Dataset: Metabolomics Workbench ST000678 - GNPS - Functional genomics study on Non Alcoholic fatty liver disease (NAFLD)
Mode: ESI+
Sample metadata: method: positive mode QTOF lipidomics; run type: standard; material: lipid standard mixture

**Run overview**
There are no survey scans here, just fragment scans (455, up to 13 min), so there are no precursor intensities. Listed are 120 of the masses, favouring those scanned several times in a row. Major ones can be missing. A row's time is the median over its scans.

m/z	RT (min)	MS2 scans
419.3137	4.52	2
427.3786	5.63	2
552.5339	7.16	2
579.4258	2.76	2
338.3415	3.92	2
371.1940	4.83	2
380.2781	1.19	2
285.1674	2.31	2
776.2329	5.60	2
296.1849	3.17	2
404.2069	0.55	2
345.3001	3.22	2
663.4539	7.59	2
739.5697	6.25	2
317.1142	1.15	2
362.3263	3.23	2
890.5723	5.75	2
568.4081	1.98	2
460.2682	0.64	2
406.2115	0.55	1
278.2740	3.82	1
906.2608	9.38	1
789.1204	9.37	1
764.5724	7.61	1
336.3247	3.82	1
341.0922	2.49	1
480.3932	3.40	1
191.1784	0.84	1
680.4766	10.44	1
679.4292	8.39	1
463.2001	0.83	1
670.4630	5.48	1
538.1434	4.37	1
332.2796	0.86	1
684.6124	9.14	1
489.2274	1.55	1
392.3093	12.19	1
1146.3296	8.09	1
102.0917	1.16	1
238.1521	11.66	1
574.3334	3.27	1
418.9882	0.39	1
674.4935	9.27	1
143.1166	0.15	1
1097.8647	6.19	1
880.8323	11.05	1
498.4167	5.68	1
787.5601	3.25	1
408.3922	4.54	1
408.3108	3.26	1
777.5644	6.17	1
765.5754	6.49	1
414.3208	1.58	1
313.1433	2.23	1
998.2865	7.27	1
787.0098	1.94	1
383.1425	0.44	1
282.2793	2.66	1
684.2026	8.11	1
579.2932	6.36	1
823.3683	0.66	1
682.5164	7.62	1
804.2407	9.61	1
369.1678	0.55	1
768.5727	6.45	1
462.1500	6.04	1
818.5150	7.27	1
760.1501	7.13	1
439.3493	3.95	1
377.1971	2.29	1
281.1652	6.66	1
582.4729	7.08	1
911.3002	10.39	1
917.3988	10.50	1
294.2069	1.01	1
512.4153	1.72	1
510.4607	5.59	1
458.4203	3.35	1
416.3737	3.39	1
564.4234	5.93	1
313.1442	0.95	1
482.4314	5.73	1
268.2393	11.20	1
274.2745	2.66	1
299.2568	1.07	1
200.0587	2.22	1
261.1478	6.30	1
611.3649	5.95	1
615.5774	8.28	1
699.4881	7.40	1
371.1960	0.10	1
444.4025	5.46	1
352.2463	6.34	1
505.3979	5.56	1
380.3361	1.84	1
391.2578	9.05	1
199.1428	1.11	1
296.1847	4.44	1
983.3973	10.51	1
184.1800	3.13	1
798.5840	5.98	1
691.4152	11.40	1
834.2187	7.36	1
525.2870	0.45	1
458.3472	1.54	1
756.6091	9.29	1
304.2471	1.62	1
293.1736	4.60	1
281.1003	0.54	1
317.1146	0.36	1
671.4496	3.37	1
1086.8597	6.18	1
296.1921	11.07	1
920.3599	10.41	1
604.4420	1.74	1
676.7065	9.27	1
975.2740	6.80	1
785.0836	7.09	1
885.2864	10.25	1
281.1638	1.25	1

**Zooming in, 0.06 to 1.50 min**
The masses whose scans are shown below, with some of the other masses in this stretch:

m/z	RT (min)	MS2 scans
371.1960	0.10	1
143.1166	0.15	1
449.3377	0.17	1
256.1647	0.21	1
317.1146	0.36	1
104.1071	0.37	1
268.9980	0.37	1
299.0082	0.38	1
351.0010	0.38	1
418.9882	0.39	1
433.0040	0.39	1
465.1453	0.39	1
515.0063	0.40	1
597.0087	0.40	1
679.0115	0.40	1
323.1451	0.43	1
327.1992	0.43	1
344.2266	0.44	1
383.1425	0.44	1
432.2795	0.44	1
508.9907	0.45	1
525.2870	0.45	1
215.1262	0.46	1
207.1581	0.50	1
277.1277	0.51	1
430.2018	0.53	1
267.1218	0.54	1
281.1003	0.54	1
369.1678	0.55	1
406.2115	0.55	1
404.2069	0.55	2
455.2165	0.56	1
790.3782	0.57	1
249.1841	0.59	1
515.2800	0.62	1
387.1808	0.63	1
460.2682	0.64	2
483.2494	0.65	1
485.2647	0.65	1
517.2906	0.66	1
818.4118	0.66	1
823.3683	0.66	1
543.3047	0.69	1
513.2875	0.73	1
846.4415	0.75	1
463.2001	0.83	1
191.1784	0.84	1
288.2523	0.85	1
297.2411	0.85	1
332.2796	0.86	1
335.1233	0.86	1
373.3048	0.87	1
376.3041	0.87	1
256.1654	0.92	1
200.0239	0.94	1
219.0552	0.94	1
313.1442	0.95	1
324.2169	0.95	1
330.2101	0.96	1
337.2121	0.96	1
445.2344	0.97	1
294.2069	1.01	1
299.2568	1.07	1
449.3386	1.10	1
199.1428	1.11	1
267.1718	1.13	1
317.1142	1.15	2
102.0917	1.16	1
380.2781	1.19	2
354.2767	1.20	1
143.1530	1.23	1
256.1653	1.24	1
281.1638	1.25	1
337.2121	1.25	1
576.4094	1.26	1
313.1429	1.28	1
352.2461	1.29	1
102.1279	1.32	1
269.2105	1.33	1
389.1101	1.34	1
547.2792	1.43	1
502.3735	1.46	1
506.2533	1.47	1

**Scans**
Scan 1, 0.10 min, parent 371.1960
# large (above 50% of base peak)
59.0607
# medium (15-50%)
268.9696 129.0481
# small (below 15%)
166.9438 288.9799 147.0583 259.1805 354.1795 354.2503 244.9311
Formula candidates: C21H27N2O4+, score 0.09. By mass alone: 59.0607 C2H7N2+.

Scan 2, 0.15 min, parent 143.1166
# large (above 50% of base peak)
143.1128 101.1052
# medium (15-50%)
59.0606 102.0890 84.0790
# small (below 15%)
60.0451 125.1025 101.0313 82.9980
Mass differences fit C2H2O to 101.1052. By mass alone: 59.0606 C2H7N2+.

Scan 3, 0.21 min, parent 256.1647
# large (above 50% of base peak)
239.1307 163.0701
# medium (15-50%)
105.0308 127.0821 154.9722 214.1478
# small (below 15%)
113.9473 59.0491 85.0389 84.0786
By mass alone: 85.0389 C3H5N2O+, 59.0491 C3H7O+.

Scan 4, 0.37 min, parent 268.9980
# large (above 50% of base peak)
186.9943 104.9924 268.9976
Probably not a sample metabolite as such: salt cluster ion, C6H9O6Na4+. Estimated probability 0.97.

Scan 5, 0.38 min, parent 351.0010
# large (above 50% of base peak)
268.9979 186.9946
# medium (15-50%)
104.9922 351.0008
Probably not a sample metabolite as such: salt cluster ion, C8H12O8Na5+. Estimated probability 0.88.

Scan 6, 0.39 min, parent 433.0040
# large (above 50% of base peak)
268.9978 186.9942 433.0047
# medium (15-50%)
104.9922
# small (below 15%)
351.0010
Probably not a sample metabolite as such: salt cluster ion, C10H15O10Na6+. Estimated probability 0.83.

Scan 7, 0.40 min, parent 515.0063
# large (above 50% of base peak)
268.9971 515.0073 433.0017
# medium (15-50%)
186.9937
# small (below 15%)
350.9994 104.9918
Probably not a sample metabolite as such: salt cluster ion, C12H18O12Na7+. Estimated probability 0.92.

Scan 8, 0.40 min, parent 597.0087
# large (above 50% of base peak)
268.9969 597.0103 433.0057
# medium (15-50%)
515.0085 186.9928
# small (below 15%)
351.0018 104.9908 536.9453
Probably not a sample metabolite as such: salt cluster ion, C14H21O14Na8+. Estimated probability 0.87.

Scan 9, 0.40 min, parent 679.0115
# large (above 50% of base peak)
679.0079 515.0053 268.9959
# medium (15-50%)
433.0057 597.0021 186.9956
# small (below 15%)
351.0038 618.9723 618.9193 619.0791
Probably not a sample metabolite as such: salt cluster ion, C16H24O16Na9+. Estimated probability 0.87.

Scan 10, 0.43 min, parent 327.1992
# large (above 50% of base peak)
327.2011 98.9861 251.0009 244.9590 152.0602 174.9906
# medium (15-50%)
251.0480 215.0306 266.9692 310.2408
Ion formula probably C14H31O8+. The call may need more than this one scan.

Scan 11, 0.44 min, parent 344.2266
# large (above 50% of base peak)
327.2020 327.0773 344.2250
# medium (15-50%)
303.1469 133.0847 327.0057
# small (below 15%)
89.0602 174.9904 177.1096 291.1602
Ion formula probably C14H34NO8+. The call may need more than this one scan.

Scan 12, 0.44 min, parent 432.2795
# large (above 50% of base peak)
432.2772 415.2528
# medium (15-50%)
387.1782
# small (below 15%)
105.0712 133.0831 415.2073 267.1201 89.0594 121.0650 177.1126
[M+NH4]+ of C18H38O10; best candidate, uncertain: Nonaethylene glycol, OCCOCCOCCOCCOCCOCCOCCOCCOCCO. A better scan would help confirm this. Estimated probability 0.61.
Assigned peaks:
m/z 89.0594 C4H9O2+
m/z 105.0712 C8H9+
m/z 121.0650 C8H9O+
m/z 177.1126 C8H17O4+
m/z 415.2528 C18H39O10+ loss of NH3
m/z 432.2772 C18H42NO10+ (precursor)
Structure candidates for C18H38O10 [M+NH4]+, most likely first:
Nonaethylene glycol, OCCOCCOCCOCCOCCOCCOCCOCCOCCO: 61%
none of these: 39%

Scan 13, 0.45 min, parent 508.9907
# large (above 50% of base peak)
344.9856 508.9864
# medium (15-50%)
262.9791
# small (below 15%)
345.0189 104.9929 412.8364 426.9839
Reads as inorganic or metal-containing ion. Estimated probability 0.80.

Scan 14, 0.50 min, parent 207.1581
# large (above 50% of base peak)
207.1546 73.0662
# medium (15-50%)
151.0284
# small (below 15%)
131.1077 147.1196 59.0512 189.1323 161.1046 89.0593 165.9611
Formula candidates: C10H23O4+, score 0.23. By mass alone: 131.1077 C7H15O2+, 89.0593 C4H9O2+.

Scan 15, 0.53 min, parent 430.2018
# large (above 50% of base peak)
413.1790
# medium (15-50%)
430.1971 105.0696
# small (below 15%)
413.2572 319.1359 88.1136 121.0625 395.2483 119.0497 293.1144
Formula candidates: C22H33NNaO4S+, score 0.08.

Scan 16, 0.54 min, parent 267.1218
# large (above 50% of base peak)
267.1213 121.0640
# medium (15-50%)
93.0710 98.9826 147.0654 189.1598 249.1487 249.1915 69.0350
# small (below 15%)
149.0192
Ion formula probably C14H19O5+.

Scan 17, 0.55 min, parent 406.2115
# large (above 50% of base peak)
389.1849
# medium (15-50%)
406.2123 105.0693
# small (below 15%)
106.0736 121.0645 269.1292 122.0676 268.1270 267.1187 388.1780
Ion formula probably C22H30NO6+. The selected precursor is its M+2 isotope peak. Estimated probability 0.58.

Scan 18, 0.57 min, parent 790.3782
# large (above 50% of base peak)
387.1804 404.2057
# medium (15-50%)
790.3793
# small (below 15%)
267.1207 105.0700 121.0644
[2M+NH4]+ of C22H26O6; best candidate, uncertain: Cc1ccc(C2OC3COC(c4ccc(C)cc4)OC3C(C(O)CO)O2)cc1. This ion alone may not settle the call. Estimated probability 0.53.
Assigned peaks:
m/z 105.0700 C8H9+
m/z 267.1207 C14H19O5+
m/z 387.1804 C22H27O6+
m/z 404.2057 C22H30NO6+
m/z 790.3793 C44H56NO12+ (precursor)

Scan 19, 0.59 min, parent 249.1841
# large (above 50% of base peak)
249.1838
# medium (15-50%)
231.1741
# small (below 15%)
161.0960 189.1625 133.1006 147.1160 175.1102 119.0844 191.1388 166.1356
C16H25O2+; most likely C16H24O2 as [M+H]+. No structure assigned. Estimated probability 0.81.
Assigned peaks:
m/z 119.0844 C9H11+ loss of C7H14O2
m/z 133.1006 C10H13+ loss of C6H12O2
m/z 147.1160 C11H15+ loss of C5H10O2
m/z 161.0960 C11H13O+ loss of C5H12O
m/z 175.1102 C12H15O+ loss of C4H10O
m/z 189.1625 C14H21+ loss of C2H4O2
m/z 231.1741 C16H23O+ loss of H2O
m/z 249.1838 C16H25O2+ (precursor)

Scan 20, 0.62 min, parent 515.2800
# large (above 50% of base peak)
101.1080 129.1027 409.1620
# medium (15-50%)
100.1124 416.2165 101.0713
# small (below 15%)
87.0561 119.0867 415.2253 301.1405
By mass alone: 101.1080 C5H13N2+, 101.0713 C4H9N2O+, 100.1124 C6H14N+, 87.0561 C3H7N2O+.

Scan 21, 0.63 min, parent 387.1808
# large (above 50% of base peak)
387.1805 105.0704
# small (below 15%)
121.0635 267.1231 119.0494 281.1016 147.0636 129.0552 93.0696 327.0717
Elutes with scan 18, and the two masses fit one molecule, C22H26O6, as [2M+NH4]+ there and [M+H]+ here. The ion is then C22H27O6+.
Assigned peaks:
m/z 105.0704 C8H9+
m/z 119.0494 C8H7O+
m/z 121.0635 C8H9O+
m/z 267.1231 C14H19O5+ loss of C8H8O
m/z 387.1805 C22H27O6+ (precursor)
Structure candidates for C22H26O6 [M+H]+, most likely first:
Cc1ccc(C2OC3COC(c4ccc(C)cc4)OC3C(C(O)CO)O2)cc1: 51%
Cc1ccc(C2OCC(C3OC(c4ccc(C)cc4)OC3C(O)CO)O2)cc1: 5%
Cc1ccc(C2OCC(C(O)C(O)C3COC(c4ccc(C)cc4)O3)O2)cc1: 4%
none of these: 40%

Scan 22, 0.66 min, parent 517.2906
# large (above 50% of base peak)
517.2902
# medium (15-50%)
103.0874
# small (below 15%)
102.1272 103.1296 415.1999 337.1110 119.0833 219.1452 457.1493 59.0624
By mass alone: 103.0874 C4H11N2O+, 102.1272 C6H16N+.

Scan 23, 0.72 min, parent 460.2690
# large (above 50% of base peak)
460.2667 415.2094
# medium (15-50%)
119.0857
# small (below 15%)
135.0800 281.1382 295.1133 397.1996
Ion formula probably C26H38NO6+. Estimated probability 0.59.
Assigned peaks:
m/z 119.0857 C9H11+
m/z 135.0800 C9H11O+
m/z 281.1382 C15H21O5+ loss of C11H17NO
m/z 415.2094 C24H31O6+ loss of C2H7N
m/z 460.2667 C26H38NO6+ (precursor)

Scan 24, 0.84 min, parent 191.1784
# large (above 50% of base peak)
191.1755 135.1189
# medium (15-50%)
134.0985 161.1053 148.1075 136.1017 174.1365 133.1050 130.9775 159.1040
Ion formula probably C14H23+. A better scan would help confirm this.

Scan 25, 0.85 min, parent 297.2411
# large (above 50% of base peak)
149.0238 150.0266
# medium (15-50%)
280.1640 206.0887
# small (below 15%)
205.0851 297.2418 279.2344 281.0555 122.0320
Composition C18H33O3+; not identified further. A better scan would help confirm this. Some main peaks are unassigned, so the spectrum may be mixed.

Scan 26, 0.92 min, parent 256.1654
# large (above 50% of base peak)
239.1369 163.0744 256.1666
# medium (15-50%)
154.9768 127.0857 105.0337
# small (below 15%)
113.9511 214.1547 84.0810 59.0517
Ion formula probably C12H22N3O3+. A better scan would help confirm this. Estimated probability 0.84.
Assigned peaks:
m/z 84.0810 C5H10N+ loss of C7H12N2O3
m/z 105.0337 C7H5O+
m/z 127.0857 C6H11N2O+ loss of C6H11NO2
m/z 163.0744 C10H11O2+
m/z 214.1547 C10H20N3O2+ loss of C2H2O
m/z 239.1369 C12H19N2O3+ loss of NH3
m/z 256.1666 C12H22N3O3+ (precursor)

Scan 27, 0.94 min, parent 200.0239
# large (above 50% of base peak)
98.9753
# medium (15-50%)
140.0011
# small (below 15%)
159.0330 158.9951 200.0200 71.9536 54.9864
Probably not a sample metabolite as such: calcium adduct ion, CaC6H10NO4+. Estimated probability 0.80.

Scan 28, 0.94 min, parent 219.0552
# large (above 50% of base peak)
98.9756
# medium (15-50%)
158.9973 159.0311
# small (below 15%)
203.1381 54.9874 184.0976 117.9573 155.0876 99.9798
Reads as metal adduct ion. Estimated probability 0.50.

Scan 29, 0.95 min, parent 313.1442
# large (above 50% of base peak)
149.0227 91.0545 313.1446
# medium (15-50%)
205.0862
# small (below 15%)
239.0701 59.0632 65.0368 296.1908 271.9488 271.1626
[M+H]+ of C19H20O4; probably Benzyl butyl phthalate, CCCCOC(=O)c1ccccc1C(=O)OCc1ccccc1 or a near isomer. Estimated probability 0.81. Likely class: Benzene and substituted derivatives.
Assigned peaks:
m/z 91.0545 C7H7+
m/z 149.0227 C8H5O3+ loss of C11H16O
m/z 205.0862 C12H13O3+ loss of C7H8O
m/z 239.0701 C15H11O3+ loss of C4H10O
m/z 313.1446 C19H21O4+ (precursor)
Structure candidates for C19H20O4 [M+H]+, most likely first:
Benzyl butyl phthalate, CCCCOC(=O)c1ccccc1C(=O)OCc1ccccc1: 45%
none of these: 55%

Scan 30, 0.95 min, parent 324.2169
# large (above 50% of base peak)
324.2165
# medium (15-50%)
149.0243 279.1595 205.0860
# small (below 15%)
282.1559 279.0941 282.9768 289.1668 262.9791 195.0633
Ion formula probably C18H30NO4+. A better scan would help confirm this. Estimated probability 0.81.
Assigned peaks:
m/z 149.0243 C8H5O3+
m/z 195.0633 C10H11O4+ loss of C8H19N
m/z 279.1595 C16H23O4+ loss of C2H7N
m/z 324.2165 C18H30NO4+ (precursor)
Structure candidates for C18H26O4 [M+NH4]+, most likely first:
methyl 5-[4-(5-methoxy-5-oxopentyl)phenyl]pentanoate, COC(=O)CCCCc1ccc(CCCCC(=O)OC)cc1: 11%
none of these: 89%

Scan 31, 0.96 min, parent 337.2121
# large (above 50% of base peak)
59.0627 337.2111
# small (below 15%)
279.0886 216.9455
Ion formula probably C18H34KO3+. This ion alone may not settle the call. Some main peaks are unassigned, so the spectrum may be mixed.

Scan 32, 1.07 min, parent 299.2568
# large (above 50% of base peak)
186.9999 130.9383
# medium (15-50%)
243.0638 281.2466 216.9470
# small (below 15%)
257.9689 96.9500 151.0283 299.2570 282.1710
Composition C18H35O3+; not identified further. A better scan would help confirm this. Some main peaks are unassigned, so the spectrum may be mixed.

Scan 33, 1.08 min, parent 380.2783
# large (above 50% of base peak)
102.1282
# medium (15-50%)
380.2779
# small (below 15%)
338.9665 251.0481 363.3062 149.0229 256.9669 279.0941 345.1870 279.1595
Formula candidates: C22H38NO4+, score 0.37. By mass alone: 102.1282 C6H16N+.

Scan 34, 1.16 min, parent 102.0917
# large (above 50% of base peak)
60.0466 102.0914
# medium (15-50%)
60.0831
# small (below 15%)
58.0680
Ion formula probably C5H12NO+.

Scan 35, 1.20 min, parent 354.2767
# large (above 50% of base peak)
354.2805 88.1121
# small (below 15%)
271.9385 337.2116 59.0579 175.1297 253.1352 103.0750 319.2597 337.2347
Formula candidates: C24H36NO+, score 0.10. By mass alone: 88.1121 C5H14N+.

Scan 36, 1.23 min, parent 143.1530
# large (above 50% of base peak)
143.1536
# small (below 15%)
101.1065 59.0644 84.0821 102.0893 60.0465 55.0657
C8H19N2+; most likely C8H18N2 as [M+H]+. No structure assigned. Estimated probability 0.87. Likely class: Organonitrogen compounds.
Assigned peaks:
m/z 84.0821 C5H10N+ loss of C3H9N
m/z 101.1065 C5H13N2+ loss of C3H6
m/z 143.1536 C8H19N2+ (precursor)
Structure candidates for C8H18N2 [M+H]+, most likely first:
N,N'-di(propan-2-yl)ethene-1,2-diamine, CC(C)NC=CNC(C)C: 6%
N,N'-di(propan-2-yl)ethanimidamide, CC(=NC(C)C)NC(C)C: 6%
none of these: 88%

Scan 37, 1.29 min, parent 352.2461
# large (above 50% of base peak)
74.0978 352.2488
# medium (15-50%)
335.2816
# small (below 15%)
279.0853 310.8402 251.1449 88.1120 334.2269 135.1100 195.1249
Composition C20H34NO4+; not identified further. A better scan would help confirm this. Estimated probability 0.93.
Assigned peaks:
m/z 74.0978 C4H12N+
m/z 88.1120 C5H14N+
m/z 352.2488 C20H34NO4+ (precursor)

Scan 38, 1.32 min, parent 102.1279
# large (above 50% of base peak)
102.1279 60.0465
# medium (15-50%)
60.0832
Ion formula probably C6H16N+.

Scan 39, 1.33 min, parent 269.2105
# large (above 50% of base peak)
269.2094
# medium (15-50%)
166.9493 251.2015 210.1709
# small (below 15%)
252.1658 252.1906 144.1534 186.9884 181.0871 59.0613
Ion formula probably C16H29O3+. A better scan would help confirm this.

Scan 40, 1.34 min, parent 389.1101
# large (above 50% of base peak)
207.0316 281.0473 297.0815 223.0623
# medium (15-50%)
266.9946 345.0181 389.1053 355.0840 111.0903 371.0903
Reads as siloxane background ion. Estimated probability 0.95.

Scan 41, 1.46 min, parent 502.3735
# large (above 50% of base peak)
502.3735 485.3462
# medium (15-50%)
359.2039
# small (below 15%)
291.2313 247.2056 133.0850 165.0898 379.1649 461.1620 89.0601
C27H52NO7+; most likely C27H48O7 as [M+NH4]+. No structure assigned. Estimated probability 0.90. Likely class: Benzene and substituted derivatives.
Assigned peaks:
m/z 165.0898 C10H13O2+
m/z 247.2056 C17H27O+
m/z 359.2039 C18H31O7+ loss of C9H21N
m/z 485.3462 C27H49O7+ loss of NH3
m/z 502.3735 C27H52NO7+ (precursor)
Structure candidates for C27H48O7 [M+NH4]+, most likely first:
CCCCCCC(C)(C)c1ccc(OCCOCCOCCOCCOCCOCCO)cc1: 13%
CCCCCCCCCc1ccc(OCCOCCOCCOCCOCCOCCO)cc1: 12%
none of these: 75%

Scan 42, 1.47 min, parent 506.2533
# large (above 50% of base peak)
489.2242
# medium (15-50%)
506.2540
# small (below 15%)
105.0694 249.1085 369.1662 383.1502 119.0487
Ion formula probably C30H36NO6+. Estimated probability 0.57.
Assigned peaks:
m/z 105.0694 C8H9+
m/z 369.1662 C22H25O5+ loss of C8H11NO
m/z 383.1502 C22H23O6+ loss of C8H13N
m/z 489.2242 C30H33O6+ loss of NH3
m/z 506.2540 C30H36NO6+ (precursor)

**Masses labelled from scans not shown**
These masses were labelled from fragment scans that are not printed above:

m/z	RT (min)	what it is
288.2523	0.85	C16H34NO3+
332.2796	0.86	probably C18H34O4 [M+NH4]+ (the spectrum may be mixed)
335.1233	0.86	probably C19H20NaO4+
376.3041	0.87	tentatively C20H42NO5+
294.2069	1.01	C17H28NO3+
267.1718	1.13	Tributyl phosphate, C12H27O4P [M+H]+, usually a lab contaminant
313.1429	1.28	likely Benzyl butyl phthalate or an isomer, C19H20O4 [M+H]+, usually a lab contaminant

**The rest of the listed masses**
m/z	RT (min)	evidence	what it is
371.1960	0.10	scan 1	unlabelled
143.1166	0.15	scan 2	unlabelled
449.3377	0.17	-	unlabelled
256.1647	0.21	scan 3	unlabelled
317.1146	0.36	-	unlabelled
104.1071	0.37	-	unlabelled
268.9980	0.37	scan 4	probably a salt cluster ion
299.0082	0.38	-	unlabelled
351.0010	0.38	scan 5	probably a salt cluster ion
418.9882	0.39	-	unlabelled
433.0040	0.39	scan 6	probably a salt cluster ion
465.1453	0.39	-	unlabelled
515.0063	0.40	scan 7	probably a salt cluster ion
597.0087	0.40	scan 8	probably a salt cluster ion
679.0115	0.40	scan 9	probably a salt cluster ion
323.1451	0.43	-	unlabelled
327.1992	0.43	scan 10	tentatively C14H31O8+
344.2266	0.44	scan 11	tentatively C14H34NO8+
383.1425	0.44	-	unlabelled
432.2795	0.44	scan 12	tentatively Nonaethylene glycol, C18H38O10 [M+NH4]+, usually a lab contaminant
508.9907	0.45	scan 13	probably an inorganic or metal-containing ion
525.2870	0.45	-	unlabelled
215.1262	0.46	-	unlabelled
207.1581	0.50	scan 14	unlabelled
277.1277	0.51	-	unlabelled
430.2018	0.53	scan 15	unlabelled
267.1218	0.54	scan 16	tentatively C14H19O5+
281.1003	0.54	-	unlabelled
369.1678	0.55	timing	probably [M+H-H2O]+ of the molecule that gives 790.3782 (C22H26O6)
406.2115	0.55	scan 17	perhaps an isotope peak of C22H30NO6+
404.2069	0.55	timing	probably [M+NH4]+ of the molecule that gives 790.3782 (C22H26O6)
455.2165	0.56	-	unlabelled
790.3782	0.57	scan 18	tentatively Cc1ccc(C2OC3COC(c4ccc(C)cc4)OC3C(C(O)CO)O2)cc1, C22H26O6 [2M+NH4]+
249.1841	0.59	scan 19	probably C16H24O2 [M+H]+
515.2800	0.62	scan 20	unlabelled
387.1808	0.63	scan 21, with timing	probably [M+H]+ of the molecule that gives 790.3782 (C22H26O6)
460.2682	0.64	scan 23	tentatively C26H38NO6+
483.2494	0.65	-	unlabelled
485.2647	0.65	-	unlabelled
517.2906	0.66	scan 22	unlabelled
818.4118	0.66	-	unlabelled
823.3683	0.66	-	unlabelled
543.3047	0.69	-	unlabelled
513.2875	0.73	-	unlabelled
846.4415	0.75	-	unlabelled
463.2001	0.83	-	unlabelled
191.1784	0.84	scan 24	tentatively C14H23+
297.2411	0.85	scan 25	probably C18H33O3+ (the spectrum may be mixed)
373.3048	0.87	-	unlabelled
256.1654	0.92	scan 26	tentatively C12H22N3O3+
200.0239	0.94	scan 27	probably a calcium adduct ion
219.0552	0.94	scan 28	probably a metal adduct ion
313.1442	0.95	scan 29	likely Benzyl butyl phthalate or an isomer, C19H20O4 [M+H]+, usually a lab contaminant
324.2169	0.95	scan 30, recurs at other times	tentatively C18H30NO4+ (perhaps background, or a peak's tail)
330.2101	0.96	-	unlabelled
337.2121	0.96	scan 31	tentatively C18H34KO3+ (the spectrum may be mixed)
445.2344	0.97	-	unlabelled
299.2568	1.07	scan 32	probably C18H35O3+ (the spectrum may be mixed)
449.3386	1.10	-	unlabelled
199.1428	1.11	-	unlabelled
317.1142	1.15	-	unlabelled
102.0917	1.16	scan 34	tentatively C5H12NO+
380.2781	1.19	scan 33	unlabelled
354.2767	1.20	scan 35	unlabelled
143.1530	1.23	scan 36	probably C8H18N2 [M+H]+
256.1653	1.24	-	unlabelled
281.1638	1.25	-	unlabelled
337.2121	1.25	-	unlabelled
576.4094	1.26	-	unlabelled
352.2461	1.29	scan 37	probably C20H34NO4+
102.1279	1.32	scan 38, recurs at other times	tentatively C6H16N+ (perhaps background, or a peak's tail)
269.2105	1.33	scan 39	tentatively C16H29O3+
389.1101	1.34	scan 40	probably a siloxane background ion
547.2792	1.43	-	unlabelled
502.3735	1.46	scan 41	probably C27H48O7 [M+NH4]+
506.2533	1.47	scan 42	tentatively C30H36NO6+

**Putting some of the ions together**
- At 0.57 min, 4 masses probably come from one molecule, tentatively Cc1ccc(C2OC3COC(c4ccc(C)cc4)OC3C(C(O)CO)O2)cc1 (C22H26O6): 790.3782 [2M+NH4]+, 387.1808 [M+H]+, 404.2069 [M+NH4]+ and 369.1678 [M+H-H2O]+.